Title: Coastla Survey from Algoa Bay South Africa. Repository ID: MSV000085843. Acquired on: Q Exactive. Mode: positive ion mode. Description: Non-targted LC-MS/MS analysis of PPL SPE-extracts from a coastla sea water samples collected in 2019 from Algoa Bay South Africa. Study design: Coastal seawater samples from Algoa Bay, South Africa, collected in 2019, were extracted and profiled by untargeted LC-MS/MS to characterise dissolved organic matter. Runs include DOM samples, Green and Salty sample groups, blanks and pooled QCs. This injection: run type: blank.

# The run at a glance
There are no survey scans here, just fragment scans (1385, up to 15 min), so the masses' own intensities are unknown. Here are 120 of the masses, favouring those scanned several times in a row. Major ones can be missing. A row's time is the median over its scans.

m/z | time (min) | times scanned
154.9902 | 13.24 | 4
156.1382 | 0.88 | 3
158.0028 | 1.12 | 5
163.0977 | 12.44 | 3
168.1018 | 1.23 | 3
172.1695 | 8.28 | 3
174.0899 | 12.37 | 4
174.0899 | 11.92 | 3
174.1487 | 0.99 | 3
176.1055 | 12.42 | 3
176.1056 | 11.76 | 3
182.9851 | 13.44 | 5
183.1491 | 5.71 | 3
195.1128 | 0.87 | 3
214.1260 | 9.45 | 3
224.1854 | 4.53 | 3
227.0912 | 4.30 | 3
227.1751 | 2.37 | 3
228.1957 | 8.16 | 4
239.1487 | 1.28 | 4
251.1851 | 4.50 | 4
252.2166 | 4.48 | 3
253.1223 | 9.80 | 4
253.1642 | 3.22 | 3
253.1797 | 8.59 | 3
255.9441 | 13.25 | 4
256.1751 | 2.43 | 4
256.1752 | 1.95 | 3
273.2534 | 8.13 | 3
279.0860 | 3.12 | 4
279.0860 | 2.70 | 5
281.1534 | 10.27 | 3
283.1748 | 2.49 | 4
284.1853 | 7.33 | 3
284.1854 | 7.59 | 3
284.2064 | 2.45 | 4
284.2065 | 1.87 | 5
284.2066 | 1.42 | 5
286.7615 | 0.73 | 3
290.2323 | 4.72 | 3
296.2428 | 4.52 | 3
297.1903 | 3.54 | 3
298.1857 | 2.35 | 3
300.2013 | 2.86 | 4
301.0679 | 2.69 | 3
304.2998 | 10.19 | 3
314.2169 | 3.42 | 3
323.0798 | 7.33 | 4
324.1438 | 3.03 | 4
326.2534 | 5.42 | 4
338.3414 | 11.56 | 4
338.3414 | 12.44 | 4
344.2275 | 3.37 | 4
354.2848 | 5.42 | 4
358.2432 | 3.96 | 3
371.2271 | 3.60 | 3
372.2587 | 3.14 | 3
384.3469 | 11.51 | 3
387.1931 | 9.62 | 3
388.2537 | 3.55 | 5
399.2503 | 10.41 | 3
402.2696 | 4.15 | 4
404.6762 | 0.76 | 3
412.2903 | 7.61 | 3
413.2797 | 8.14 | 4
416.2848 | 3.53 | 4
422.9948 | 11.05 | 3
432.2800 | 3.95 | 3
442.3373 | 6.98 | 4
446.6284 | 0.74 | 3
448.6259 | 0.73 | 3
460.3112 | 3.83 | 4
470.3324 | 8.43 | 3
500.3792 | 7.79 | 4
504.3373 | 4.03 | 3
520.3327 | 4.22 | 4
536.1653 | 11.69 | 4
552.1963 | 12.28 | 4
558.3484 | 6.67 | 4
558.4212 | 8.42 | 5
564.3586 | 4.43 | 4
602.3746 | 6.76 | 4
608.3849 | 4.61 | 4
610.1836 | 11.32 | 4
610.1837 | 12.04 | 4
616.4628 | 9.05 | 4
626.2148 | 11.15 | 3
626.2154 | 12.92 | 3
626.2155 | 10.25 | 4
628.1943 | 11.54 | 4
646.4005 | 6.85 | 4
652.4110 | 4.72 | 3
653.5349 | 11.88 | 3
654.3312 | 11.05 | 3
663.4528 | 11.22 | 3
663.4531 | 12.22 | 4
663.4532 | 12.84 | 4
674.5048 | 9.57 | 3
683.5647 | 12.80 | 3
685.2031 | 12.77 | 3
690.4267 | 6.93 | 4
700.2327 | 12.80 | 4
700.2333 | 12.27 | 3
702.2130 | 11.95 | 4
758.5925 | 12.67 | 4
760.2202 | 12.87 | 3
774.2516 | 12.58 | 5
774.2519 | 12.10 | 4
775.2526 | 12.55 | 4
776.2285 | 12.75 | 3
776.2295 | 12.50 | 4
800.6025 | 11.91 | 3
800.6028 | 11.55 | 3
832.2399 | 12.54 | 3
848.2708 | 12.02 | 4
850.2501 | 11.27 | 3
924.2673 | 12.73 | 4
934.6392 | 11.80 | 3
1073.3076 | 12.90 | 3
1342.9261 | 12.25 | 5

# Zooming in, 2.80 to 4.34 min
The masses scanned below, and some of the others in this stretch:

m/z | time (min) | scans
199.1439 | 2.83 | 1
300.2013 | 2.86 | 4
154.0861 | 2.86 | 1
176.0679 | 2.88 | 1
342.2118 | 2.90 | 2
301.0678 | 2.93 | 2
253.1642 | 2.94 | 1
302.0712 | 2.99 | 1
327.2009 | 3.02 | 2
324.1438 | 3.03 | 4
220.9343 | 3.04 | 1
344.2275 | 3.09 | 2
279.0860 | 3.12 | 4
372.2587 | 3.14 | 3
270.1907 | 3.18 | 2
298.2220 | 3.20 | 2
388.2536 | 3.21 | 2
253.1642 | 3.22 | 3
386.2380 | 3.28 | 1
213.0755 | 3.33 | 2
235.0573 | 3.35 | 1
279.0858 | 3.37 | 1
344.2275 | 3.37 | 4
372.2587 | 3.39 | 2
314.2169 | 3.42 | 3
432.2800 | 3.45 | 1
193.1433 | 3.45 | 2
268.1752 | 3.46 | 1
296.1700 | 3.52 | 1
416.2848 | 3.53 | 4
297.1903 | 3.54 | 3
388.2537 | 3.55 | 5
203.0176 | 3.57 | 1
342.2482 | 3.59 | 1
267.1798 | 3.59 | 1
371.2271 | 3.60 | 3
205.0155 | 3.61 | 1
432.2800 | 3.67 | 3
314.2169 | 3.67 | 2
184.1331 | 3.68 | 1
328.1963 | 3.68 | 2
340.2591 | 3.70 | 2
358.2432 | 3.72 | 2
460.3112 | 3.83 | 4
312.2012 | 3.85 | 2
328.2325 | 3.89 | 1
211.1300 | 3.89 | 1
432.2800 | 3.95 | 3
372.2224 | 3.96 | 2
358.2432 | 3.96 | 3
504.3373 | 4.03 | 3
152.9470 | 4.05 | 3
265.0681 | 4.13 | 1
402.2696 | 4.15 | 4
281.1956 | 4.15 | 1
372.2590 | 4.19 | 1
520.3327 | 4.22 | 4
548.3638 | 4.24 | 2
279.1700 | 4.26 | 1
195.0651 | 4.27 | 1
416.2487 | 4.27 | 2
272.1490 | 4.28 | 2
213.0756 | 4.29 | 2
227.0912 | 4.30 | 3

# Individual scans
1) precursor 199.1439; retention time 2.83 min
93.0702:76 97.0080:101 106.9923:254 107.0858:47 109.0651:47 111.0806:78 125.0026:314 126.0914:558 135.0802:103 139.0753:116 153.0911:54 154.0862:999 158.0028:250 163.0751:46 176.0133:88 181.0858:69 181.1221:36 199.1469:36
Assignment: Ion formula probably C10H19N2O2+. Confidence 0.79.
Peaks: m/z 93.0702 C7H9+; m/z 107.0858 C8H11+; m/z 109.0651 C7H9O+; m/z 111.0806 C7H11O+; m/z 126.0914 C7H12NO+; m/z 135.0802 C9H11O+; m/z 139.0753 C8H11O2+; m/z 153.0911 C9H13O2+; m/z 154.0862 C8H12NO2+; m/z 199.1469 C10H19N2O2+ precursor

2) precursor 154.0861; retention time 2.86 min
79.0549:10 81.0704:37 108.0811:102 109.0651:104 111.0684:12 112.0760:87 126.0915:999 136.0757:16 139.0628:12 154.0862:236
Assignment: Ion formula C8H12NO2+; adduct and structure open. Confidence 1.00.
Peaks: m/z 108.0811 C7H10N+; m/z 109.0651 C7H9O+; m/z 112.0760 C6H10NO+; m/z 126.0915 C7H12NO+; m/z 154.0862 C8H12NO2+ precursor

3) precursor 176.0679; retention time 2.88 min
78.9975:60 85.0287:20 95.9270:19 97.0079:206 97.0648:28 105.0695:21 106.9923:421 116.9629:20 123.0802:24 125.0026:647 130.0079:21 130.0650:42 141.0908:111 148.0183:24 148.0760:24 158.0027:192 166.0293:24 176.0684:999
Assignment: Ion formula C8H11NNaO2+; adduct and structure open. This ion alone may not settle the call. Much of the strong signal is not assigned to this ion.

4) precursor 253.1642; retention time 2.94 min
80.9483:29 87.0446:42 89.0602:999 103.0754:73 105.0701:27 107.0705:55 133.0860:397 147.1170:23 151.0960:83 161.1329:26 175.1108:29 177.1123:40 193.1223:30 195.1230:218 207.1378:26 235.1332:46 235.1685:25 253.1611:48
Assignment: Level 3: related to the [M+H]+ ion of Tetraethyleneglycol monobutyl ether, CCCCOCCOCCOCCOCCO, with +O -CH2 (+1.9793 Da). That gives C11H24O6 ([M+H]+). The formula is firmer than the structure.
Peaks: m/z 87.0446 C4H7O2+; m/z 89.0602 C4H9O2+; m/z 103.0754 C5H11O2+; m/z 107.0705 C4H11O3+; m/z 133.0860 C6H13O3+; m/z 151.0960 C6H15O4+; m/z 177.1123 C8H17O4+; m/z 195.1230 C8H19O5+

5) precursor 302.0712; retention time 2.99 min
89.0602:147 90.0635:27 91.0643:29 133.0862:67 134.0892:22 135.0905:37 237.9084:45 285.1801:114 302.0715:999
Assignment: By mass alone: 133.0862 C6H13O3+, 89.0602 C4H9O2+.

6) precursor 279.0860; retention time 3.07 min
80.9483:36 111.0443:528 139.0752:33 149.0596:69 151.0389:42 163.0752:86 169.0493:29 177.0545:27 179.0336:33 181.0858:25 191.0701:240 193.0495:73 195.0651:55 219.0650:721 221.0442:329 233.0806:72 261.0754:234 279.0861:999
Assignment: Ion formula C14H15O6+; adduct and structure open. Confidence 1.00.
Peaks: m/z 111.0443 C6H7O2+; m/z 139.0752 C8H11O2+; m/z 149.0596 C9H9O2+; m/z 151.0389 C8H7O3+; m/z 163.0752 C10H11O2+; m/z 179.0336 C9H7O4+; m/z 191.0701 C11H11O3+; m/z 193.0495 C10H9O4+; m/z 195.0651 C10H11O4+; m/z 219.0650 C12H11O4+; m/z 221.0442 C11H9O5+; m/z 233.0806 C13H13O4+; m/z 261.0754 C14H13O5+; m/z 279.0861 C14H15O6+ precursor

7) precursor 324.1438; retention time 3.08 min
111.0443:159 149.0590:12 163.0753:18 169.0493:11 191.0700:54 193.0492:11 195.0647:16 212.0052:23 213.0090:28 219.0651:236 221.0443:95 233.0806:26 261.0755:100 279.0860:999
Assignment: Ion formula probably C16H22NO6+. Confidence 0.83.
Peaks: m/z 111.0443 C6H7O2+; m/z 191.0700 C11H11O3+; m/z 219.0651 C12H11O4+; m/z 221.0443 C11H9O5+; m/z 261.0755 C14H13O5+; m/z 279.0860 C14H15O6+

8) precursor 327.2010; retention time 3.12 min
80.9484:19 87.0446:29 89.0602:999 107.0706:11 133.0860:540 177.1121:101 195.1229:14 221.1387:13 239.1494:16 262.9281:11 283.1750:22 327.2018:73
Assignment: Ion formula C14H31O8+; adduct and structure open. Confidence 1.00. Likely class: Organooxygen compounds.
Peaks: m/z 89.0602 C4H9O2+; m/z 133.0860 C6H13O3+; m/z 177.1121 C8H17O4+; m/z 327.2018 C14H31O8+ precursor

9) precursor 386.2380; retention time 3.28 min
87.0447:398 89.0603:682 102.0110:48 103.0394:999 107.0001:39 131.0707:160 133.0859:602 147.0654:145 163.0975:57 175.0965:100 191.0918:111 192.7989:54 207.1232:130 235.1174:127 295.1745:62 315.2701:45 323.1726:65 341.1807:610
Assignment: Likely formula C16H32O9 ([M+NH4]+, ion C16H36NO9+). Confidence 0.96.
Peaks: m/z 87.0447 C4H7O2+; m/z 89.0603 C4H9O2+; m/z 103.0394 C4H7O3+; m/z 131.0707 C6H11O3+; m/z 133.0859 C6H13O3+; m/z 147.0654 C6H11O4+; m/z 163.0975 C7H15O4+; m/z 175.0965 C8H15O4+; m/z 191.0918 C8H15O5+; m/z 207.1232 C9H19O5+; m/z 341.1807 C14H29O9+
Structure candidates for C16H32O9 [M+NH4]+, most likely first: CCOC(=O)COCCOCCOCCOCCOCCOCCO: 0.14; something else: 0.86

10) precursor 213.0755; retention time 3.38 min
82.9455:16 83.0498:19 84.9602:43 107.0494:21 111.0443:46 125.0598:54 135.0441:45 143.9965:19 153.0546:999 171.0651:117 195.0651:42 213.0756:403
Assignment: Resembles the [M+H-H2O]+ spectrum of Vanylglycol (COc1cc(C(O)CO)ccc1O, m/z 167.0703); the precursor differs by +CH2O2. That gives C10H13O5+. Treat the relationship as a lead only.
Peaks: m/z 107.0494 C7H7O+; m/z 111.0443 C6H7O2+; m/z 125.0598 C7H9O2+; m/z 135.0441 C8H7O2+; m/z 153.0546 C8H9O3+; m/z 171.0651 C8H11O4+; m/z 195.0651 C10H11O4+; m/z 213.0756 C10H13O5+ precursor

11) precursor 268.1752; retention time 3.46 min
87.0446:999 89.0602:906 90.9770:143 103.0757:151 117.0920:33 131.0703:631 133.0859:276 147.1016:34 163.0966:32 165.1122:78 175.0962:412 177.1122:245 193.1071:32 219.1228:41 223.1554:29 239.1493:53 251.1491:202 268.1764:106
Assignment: Likely formula C11H22O6 ([M+NH4]+, ion C11H26NO6+). Confidence 0.95.
Peaks: m/z 87.0446 C4H7O2+; m/z 89.0602 C4H9O2+; m/z 103.0757 C5H11O2+; m/z 131.0703 C6H11O3+; m/z 133.0859 C6H13O3+; m/z 165.1122 C7H17O4+; m/z 175.0962 C8H15O4+; m/z 177.1122 C8H17O4+; m/z 219.1228 C10H19O5+; m/z 239.1493 C10H23O6+; m/z 251.1491 C11H23O6+; m/z 268.1764 C11H26NO6+ precursor
Structure candidates for C11H22O6 [M+NH4]+, most likely first: COCCOCCOCCOCCOCC=O: 0.22; methyl 3-[2-[2-(2-methoxyethoxy)ethoxy]ethoxy]propanoate, COCCOCCOCCOCCC(=O)OC: 0.14; something else: 0.64

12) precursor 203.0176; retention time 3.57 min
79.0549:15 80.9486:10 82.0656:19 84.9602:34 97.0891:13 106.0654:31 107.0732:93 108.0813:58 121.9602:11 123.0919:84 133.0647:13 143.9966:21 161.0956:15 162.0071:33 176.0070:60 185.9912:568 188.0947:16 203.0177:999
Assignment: Ion formula C7H12BrN2+; adduct and structure open. Confidence 0.97.
Peaks: m/z 106.0654 C7H8N+; m/z 107.0732 C7H9N+•; m/z 108.0813 C7H10N+; m/z 123.0919 C7H11N2+; m/z 176.0070 C6H11BrN+; m/z 185.9912 C7H9BrN+; m/z 203.0177 C7H12BrN2+ precursor

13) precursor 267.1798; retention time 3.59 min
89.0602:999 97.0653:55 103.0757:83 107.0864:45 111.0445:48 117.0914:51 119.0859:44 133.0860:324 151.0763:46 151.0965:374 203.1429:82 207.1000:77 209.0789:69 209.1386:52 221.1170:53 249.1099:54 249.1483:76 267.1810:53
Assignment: Likely formula C12H26O6 ([M+H]+, ion C12H27O6+). Confidence 0.97.
Peaks: m/z 89.0602 C4H9O2+; m/z 97.0653 C6H9O+; m/z 103.0757 C5H11O2+; m/z 107.0864 C8H11+; m/z 111.0445 C6H7O2+; m/z 117.0914 C6H13O2+; m/z 119.0859 C9H11+; m/z 133.0860 C6H13O3+; m/z 151.0763 C9H11O2+; m/z 151.0965 C6H15O4+; m/z 209.1386 C9H21O5+; m/z 267.1810 C12H27O6+ precursor

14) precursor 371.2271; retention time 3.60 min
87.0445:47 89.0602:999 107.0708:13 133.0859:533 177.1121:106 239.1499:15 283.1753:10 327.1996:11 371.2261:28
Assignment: Ion formula C16H35O9+; adduct and structure open. Confidence 0.99. Likely class: Organooxygen compounds.
Peaks: m/z 87.0445 C4H7O2+; m/z 89.0602 C4H9O2+; m/z 133.0859 C6H13O3+; m/z 177.1121 C8H17O4+; m/z 371.2261 C16H35O9+ precursor

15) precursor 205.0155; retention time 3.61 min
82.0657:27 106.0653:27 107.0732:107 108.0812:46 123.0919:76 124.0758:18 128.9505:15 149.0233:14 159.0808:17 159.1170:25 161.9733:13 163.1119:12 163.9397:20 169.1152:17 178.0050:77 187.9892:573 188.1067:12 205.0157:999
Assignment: Precursor loses NH3 to 187.9892, HCN to 178.0050. Ranked ion formulas (unconfirmed): C6H6N4NaOS+ 0.11.

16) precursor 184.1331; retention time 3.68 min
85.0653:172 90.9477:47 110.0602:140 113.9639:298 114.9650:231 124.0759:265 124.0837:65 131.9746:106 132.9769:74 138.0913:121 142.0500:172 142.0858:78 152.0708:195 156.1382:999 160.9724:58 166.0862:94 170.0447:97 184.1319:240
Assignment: Ion formula C10H18NO2+; adduct and structure open. This ion alone may not settle the call. Confidence 0.94.
Peaks: m/z 85.0653 C5H9O+; m/z 110.0602 C6H8NO+; m/z 124.0759 C7H10NO+; m/z 138.0913 C8H12NO+; m/z 142.0858 C7H12NO2+; m/z 156.1382 C9H18NO+; m/z 184.1319 C10H18NO2+ precursor

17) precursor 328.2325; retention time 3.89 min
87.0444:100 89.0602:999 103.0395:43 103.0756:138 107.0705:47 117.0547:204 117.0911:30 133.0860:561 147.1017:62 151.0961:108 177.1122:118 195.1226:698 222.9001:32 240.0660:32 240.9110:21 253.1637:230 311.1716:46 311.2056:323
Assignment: Likely formula C14H30O7 ([M+NH4]+, ion C14H34NO7+). Confidence 0.96. Likely class: Organooxygen compounds.
Peaks: m/z 87.0444 C4H7O2+; m/z 89.0602 C4H9O2+; m/z 103.0395 C4H7O3+; m/z 103.0756 C5H11O2+; m/z 107.0705 C4H11O3+; m/z 117.0547 C5H9O3+; m/z 133.0860 C6H13O3+; m/z 147.1017 C7H15O3+; m/z 151.0961 C6H15O4+; m/z 177.1122 C8H17O4+; m/z 195.1226 C8H19O5+
Structure candidates for C14H30O7 [M+NH4]+, most likely first: OCCCOCCOCCOCCOCCOCCCO: 0.10; OCCCOCCCOCCOCCOCCOCCO (in silico): 0.05; CC(O)COC(C)COCCOCCOCCOCCO (in silico): 0.04; something else: 0.81

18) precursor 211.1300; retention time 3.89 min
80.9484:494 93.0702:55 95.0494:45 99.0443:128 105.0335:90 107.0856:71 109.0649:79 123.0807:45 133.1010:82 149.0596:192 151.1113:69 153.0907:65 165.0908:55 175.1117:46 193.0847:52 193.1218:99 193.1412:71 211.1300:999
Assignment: No confident match or formula.

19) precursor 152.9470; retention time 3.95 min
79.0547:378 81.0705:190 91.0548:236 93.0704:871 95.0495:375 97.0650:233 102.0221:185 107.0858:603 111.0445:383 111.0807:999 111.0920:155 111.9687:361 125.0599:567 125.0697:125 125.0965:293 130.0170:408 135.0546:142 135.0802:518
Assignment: Not annotated.

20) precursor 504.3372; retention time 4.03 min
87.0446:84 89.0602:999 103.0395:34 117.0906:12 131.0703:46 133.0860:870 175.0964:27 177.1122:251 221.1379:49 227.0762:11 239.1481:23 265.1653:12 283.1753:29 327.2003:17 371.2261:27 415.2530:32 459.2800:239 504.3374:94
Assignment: Likely formula C22H46O11 ([M+NH4]+, ion C22H50NO11+). Confidence 0.94. Likely class: Organooxygen compounds.
Peaks: m/z 87.0446 C4H7O2+; m/z 89.0602 C4H9O2+; m/z 131.0703 C6H11O3+; m/z 133.0860 C6H13O3+; m/z 177.1122 C8H17O4+; m/z 459.2800 C20H43O11+; m/z 504.3374 C22H50NO11+ precursor
Structure candidates for C22H46O11 [M+NH4]+, most likely first: CCOCCOCCOCCOCCOCCOCCOCCOCCOCCOCCO: 0.62; OCCOCCOCCOCCOCCCCOCCOCCOCCOCCOCCO: 0.03; something else: 0.35

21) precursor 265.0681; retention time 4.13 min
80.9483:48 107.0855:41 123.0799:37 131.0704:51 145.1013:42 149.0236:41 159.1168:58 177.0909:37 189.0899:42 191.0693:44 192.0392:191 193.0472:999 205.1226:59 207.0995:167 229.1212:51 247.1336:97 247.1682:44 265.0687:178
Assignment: Likely formula C11H14O6 ([M+Na]+, ion C11H14NaO6+). Confidence 0.94.
Peaks: m/z 107.0855 C8H11+; m/z 131.0704 C6H11O3+; m/z 149.0236 C8H5O3+; m/z 191.0693 C9H12NaO3+; m/z 192.0392 C8H9NaO4+•; m/z 193.0472 C8H10NaO4+; m/z 265.0687 C11H14NaO6+ precursor

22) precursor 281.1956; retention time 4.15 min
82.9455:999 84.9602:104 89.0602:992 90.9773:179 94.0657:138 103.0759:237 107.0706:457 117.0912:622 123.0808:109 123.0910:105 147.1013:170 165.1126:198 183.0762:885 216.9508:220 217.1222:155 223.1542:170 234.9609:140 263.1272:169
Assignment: Likely formula C13H28O6 ([M+H]+, ion C13H29O6+).

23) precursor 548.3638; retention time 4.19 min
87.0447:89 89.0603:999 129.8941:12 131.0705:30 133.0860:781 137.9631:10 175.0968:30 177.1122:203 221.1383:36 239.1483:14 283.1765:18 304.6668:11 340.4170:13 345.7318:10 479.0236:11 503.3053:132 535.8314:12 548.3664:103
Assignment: Likely formula C24H50O12 ([M+NH4]+, ion C24H54NO12+). Confidence 0.95. Likely class: Organooxygen compounds.
Peaks: m/z 87.0447 C4H7O2+; m/z 89.0603 C4H9O2+; m/z 133.0860 C6H13O3+; m/z 177.1122 C8H17O4+; m/z 548.3664 C24H54NO12+ precursor
Structure candidates for C24H50O12 [M+NH4]+, most likely first: CCOCCOCCOCCOCCOCCOCCOCCOCCOCCOCCOCCO (in silico): 0.13; something else: 0.87

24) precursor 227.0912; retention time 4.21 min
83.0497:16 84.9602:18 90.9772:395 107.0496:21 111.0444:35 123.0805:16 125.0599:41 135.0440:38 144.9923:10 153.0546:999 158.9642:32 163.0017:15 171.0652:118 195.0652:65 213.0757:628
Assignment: Likely formula C11H14O5 ([M+H]+, ion C11H15O5+). Confidence 0.96.
Peaks: m/z 125.0599 C7H9O2+; m/z 153.0546 C8H9O3+; m/z 171.0652 C8H11O4+; m/z 195.0652 C10H11O4+; m/z 213.0757 C10H13O5+
Structure candidates for C11H14O5 [M+H]+, most likely first: COC(=O)C(C(C)=O)=C1C(=O)OCC1(C)C: 0.06; dimethyl 2,3-dimethyl-5-oxocyclopentene-1,3-dicarboxylate, COC(=O)C1=C(C)C(C)(C(=O)OC)CC1=O: 0.04; something else: 0.90

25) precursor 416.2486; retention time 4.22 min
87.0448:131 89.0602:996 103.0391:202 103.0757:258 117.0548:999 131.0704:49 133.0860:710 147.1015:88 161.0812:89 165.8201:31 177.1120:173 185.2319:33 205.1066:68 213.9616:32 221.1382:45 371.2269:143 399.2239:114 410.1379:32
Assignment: Likely formula C17H34O10 ([M+NH4]+, ion C17H38NO10+). Confidence 0.96.
Peaks: m/z 87.0448 C4H7O2+; m/z 89.0602 C4H9O2+; m/z 103.0391 C4H7O3+; m/z 103.0757 C5H11O2+; m/z 117.0548 C5H9O3+; m/z 131.0704 C6H11O3+; m/z 133.0860 C6H13O3+; m/z 147.1015 C7H15O3+; m/z 161.0812 C7H13O4+; m/z 177.1120 C8H17O4+; m/z 205.1066 C9H17O5+; m/z 221.1382 C10H21O5+; m/z 399.2239 C17H35O10+
Structure candidates for C17H34O10 [M+NH4]+, most likely first: COC(=O)COCCOCCOCCOCCOCCOCCOCCO: 0.21; O=COCCOCCOCCOCCOCCOCCOCCOCCO (in silico): 0.10; O=C(O)CCOCCOCCOCCOCCOCCOCCOCCO: 0.05; something else: 0.64

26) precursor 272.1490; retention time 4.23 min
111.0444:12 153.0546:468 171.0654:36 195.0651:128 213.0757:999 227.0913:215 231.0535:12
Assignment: Ion formula C13H22NO5+; adduct and structure open. Confidence 0.99.
Peaks: m/z 153.0546 C8H9O3+; m/z 195.0651 C10H11O4+; m/z 213.0757 C10H13O5+; m/z 227.0913 C11H15O5+

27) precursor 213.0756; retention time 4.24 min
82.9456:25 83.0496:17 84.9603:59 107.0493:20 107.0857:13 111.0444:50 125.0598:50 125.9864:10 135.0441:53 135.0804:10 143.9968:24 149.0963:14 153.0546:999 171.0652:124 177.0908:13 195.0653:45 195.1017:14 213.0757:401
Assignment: Ion formula C10H13O5+; adduct and structure open. Confidence 1.00.
Peaks: m/z 111.0444 C6H7O2+; m/z 125.0598 C7H9O2+; m/z 135.0441 C8H7O2+; m/z 153.0546 C8H9O3+; m/z 171.0652 C8H11O4+; m/z 195.0653 C10H11O4+; m/z 213.0757 C10H13O5+ precursor

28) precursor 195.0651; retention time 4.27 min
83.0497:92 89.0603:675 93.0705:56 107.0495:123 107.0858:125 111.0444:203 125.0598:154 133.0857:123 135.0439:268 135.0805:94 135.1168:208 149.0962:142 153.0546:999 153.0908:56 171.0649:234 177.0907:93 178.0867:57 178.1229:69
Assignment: Ion formula C10H11O4+; adduct and structure open. Confidence 1.00.
Peaks: m/z 83.0497 C5H7O+; m/z 93.0705 C7H9+; m/z 107.0495 C7H7O+; m/z 107.0858 C8H11+; m/z 111.0444 C6H7O2+; m/z 125.0598 C7H9O2+; m/z 135.0439 C8H7O2+; m/z 153.0546 C8H9O3+

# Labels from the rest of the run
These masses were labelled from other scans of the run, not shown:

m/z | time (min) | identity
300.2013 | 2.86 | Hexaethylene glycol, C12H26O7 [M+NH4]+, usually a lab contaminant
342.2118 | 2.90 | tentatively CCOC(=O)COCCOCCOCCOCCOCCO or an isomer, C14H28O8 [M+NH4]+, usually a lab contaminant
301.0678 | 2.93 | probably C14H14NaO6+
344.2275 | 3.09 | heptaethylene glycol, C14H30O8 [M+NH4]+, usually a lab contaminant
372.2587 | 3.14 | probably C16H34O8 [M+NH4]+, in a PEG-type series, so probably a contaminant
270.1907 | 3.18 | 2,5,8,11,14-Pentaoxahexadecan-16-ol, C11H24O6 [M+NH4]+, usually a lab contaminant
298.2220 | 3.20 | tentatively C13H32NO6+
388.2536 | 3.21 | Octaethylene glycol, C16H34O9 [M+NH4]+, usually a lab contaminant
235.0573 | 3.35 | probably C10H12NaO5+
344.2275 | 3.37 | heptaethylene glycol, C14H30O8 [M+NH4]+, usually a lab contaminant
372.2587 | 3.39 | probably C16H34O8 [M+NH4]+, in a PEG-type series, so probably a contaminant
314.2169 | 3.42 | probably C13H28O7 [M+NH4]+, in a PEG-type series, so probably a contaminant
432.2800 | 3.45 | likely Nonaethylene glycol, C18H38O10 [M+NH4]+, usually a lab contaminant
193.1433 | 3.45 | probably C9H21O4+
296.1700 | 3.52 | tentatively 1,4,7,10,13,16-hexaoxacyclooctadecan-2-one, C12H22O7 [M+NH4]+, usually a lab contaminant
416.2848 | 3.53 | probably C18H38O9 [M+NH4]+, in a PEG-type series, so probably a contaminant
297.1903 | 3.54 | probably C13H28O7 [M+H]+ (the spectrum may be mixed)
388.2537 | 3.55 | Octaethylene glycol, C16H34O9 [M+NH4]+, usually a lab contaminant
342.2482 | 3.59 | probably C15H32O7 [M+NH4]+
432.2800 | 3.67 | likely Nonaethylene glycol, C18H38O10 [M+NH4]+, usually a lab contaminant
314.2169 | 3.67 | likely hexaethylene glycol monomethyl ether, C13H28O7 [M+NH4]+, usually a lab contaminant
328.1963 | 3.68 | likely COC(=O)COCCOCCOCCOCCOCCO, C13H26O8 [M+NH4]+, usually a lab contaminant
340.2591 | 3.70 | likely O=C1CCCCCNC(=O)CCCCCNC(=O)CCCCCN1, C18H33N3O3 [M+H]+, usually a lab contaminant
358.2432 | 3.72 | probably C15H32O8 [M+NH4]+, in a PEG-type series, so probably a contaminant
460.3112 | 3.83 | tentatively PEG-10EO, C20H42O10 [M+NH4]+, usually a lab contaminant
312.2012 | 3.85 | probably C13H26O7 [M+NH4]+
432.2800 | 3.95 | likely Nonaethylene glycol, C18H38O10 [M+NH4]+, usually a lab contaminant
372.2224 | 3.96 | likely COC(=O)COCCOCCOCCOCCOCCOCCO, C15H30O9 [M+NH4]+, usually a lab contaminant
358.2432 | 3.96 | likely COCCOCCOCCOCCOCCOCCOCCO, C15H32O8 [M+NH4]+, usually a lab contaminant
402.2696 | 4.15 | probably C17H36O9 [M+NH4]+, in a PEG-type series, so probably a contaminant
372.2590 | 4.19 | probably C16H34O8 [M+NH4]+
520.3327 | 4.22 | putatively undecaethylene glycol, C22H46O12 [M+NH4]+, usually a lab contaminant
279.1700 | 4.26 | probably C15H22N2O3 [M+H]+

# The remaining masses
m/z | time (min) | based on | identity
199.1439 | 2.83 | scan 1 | tentatively C10H19N2O2+
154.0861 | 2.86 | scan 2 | C8H12NO2+
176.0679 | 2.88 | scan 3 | probably C8H11NNaO2+ (the spectrum may be mixed)
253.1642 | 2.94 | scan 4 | probably C11H24O6 [M+H]+
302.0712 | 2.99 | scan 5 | unlabelled
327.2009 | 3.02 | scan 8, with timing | probably [M+H]+ of the molecule that gives 344.2275 (heptaethylene glycol), usually a lab contaminant
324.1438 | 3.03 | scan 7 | tentatively C16H22NO6+
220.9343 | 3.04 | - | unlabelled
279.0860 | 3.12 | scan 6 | C14H15O6+
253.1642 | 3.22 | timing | probably [M+H]+ of the molecule that gives 270.1907 (2,5,8,11,14-Pentaoxahexadecan-16-ol), usually a lab contaminant
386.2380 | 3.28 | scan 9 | probably C16H32O9 [M+NH4]+
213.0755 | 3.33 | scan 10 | C10H13O5+
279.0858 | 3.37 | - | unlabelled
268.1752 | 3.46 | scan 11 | probably C11H22O6 [M+NH4]+
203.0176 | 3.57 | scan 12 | C7H12BrN2+
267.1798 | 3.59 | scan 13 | probably C12H26O6 [M+H]+
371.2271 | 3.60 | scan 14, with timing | probably [M+H]+ of the molecule that gives 388.2537 (Octaethylene glycol), usually a lab contaminant
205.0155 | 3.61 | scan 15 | unlabelled
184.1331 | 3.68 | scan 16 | probably C10H18NO2+
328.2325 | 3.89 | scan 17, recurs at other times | probably C14H30O7 [M+NH4]+ (perhaps background, or a peak's tail)
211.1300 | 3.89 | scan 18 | unlabelled
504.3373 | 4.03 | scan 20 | probably C22H46O11 [M+NH4]+, in a PEG-type series, so probably a contaminant
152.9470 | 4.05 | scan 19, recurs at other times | unlabelled (perhaps background, or a peak's tail)
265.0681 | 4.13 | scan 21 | probably C11H14O6 [M+Na]+
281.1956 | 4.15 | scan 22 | probably C13H28O6 [M+H]+
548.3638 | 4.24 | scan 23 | probably C24H50O12 [M+NH4]+, in a PEG-type series, so probably a contaminant
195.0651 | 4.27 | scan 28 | C10H11O4+
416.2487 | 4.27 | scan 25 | probably C17H34O10 [M+NH4]+, in a PEG-type series, so probably a contaminant
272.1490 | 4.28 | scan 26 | C13H22NO5+
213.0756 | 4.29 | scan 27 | C10H13O5+
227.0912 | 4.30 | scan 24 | probably C11H14O5 [M+H]+

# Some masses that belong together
- At 3.09 min, 2 masses probably come from one molecule, heptaethylene glycol (C14H30O8), usually a lab contaminant: 344.2275 [M+NH4]+ and 327.2009 [M+H]+.
- At 3.18 min, 2 masses probably come from one molecule, 2,5,8,11,14-Pentaoxahexadecan-16-ol (C11H24O6), usually a lab contaminant: 270.1907 [M+NH4]+ and 253.1642 [M+H]+.
- At 3.55 min, 2 masses probably come from one molecule, Octaethylene glycol (C16H34O9), usually a lab contaminant: 388.2537 [M+NH4]+ and 371.2271 [M+H]+.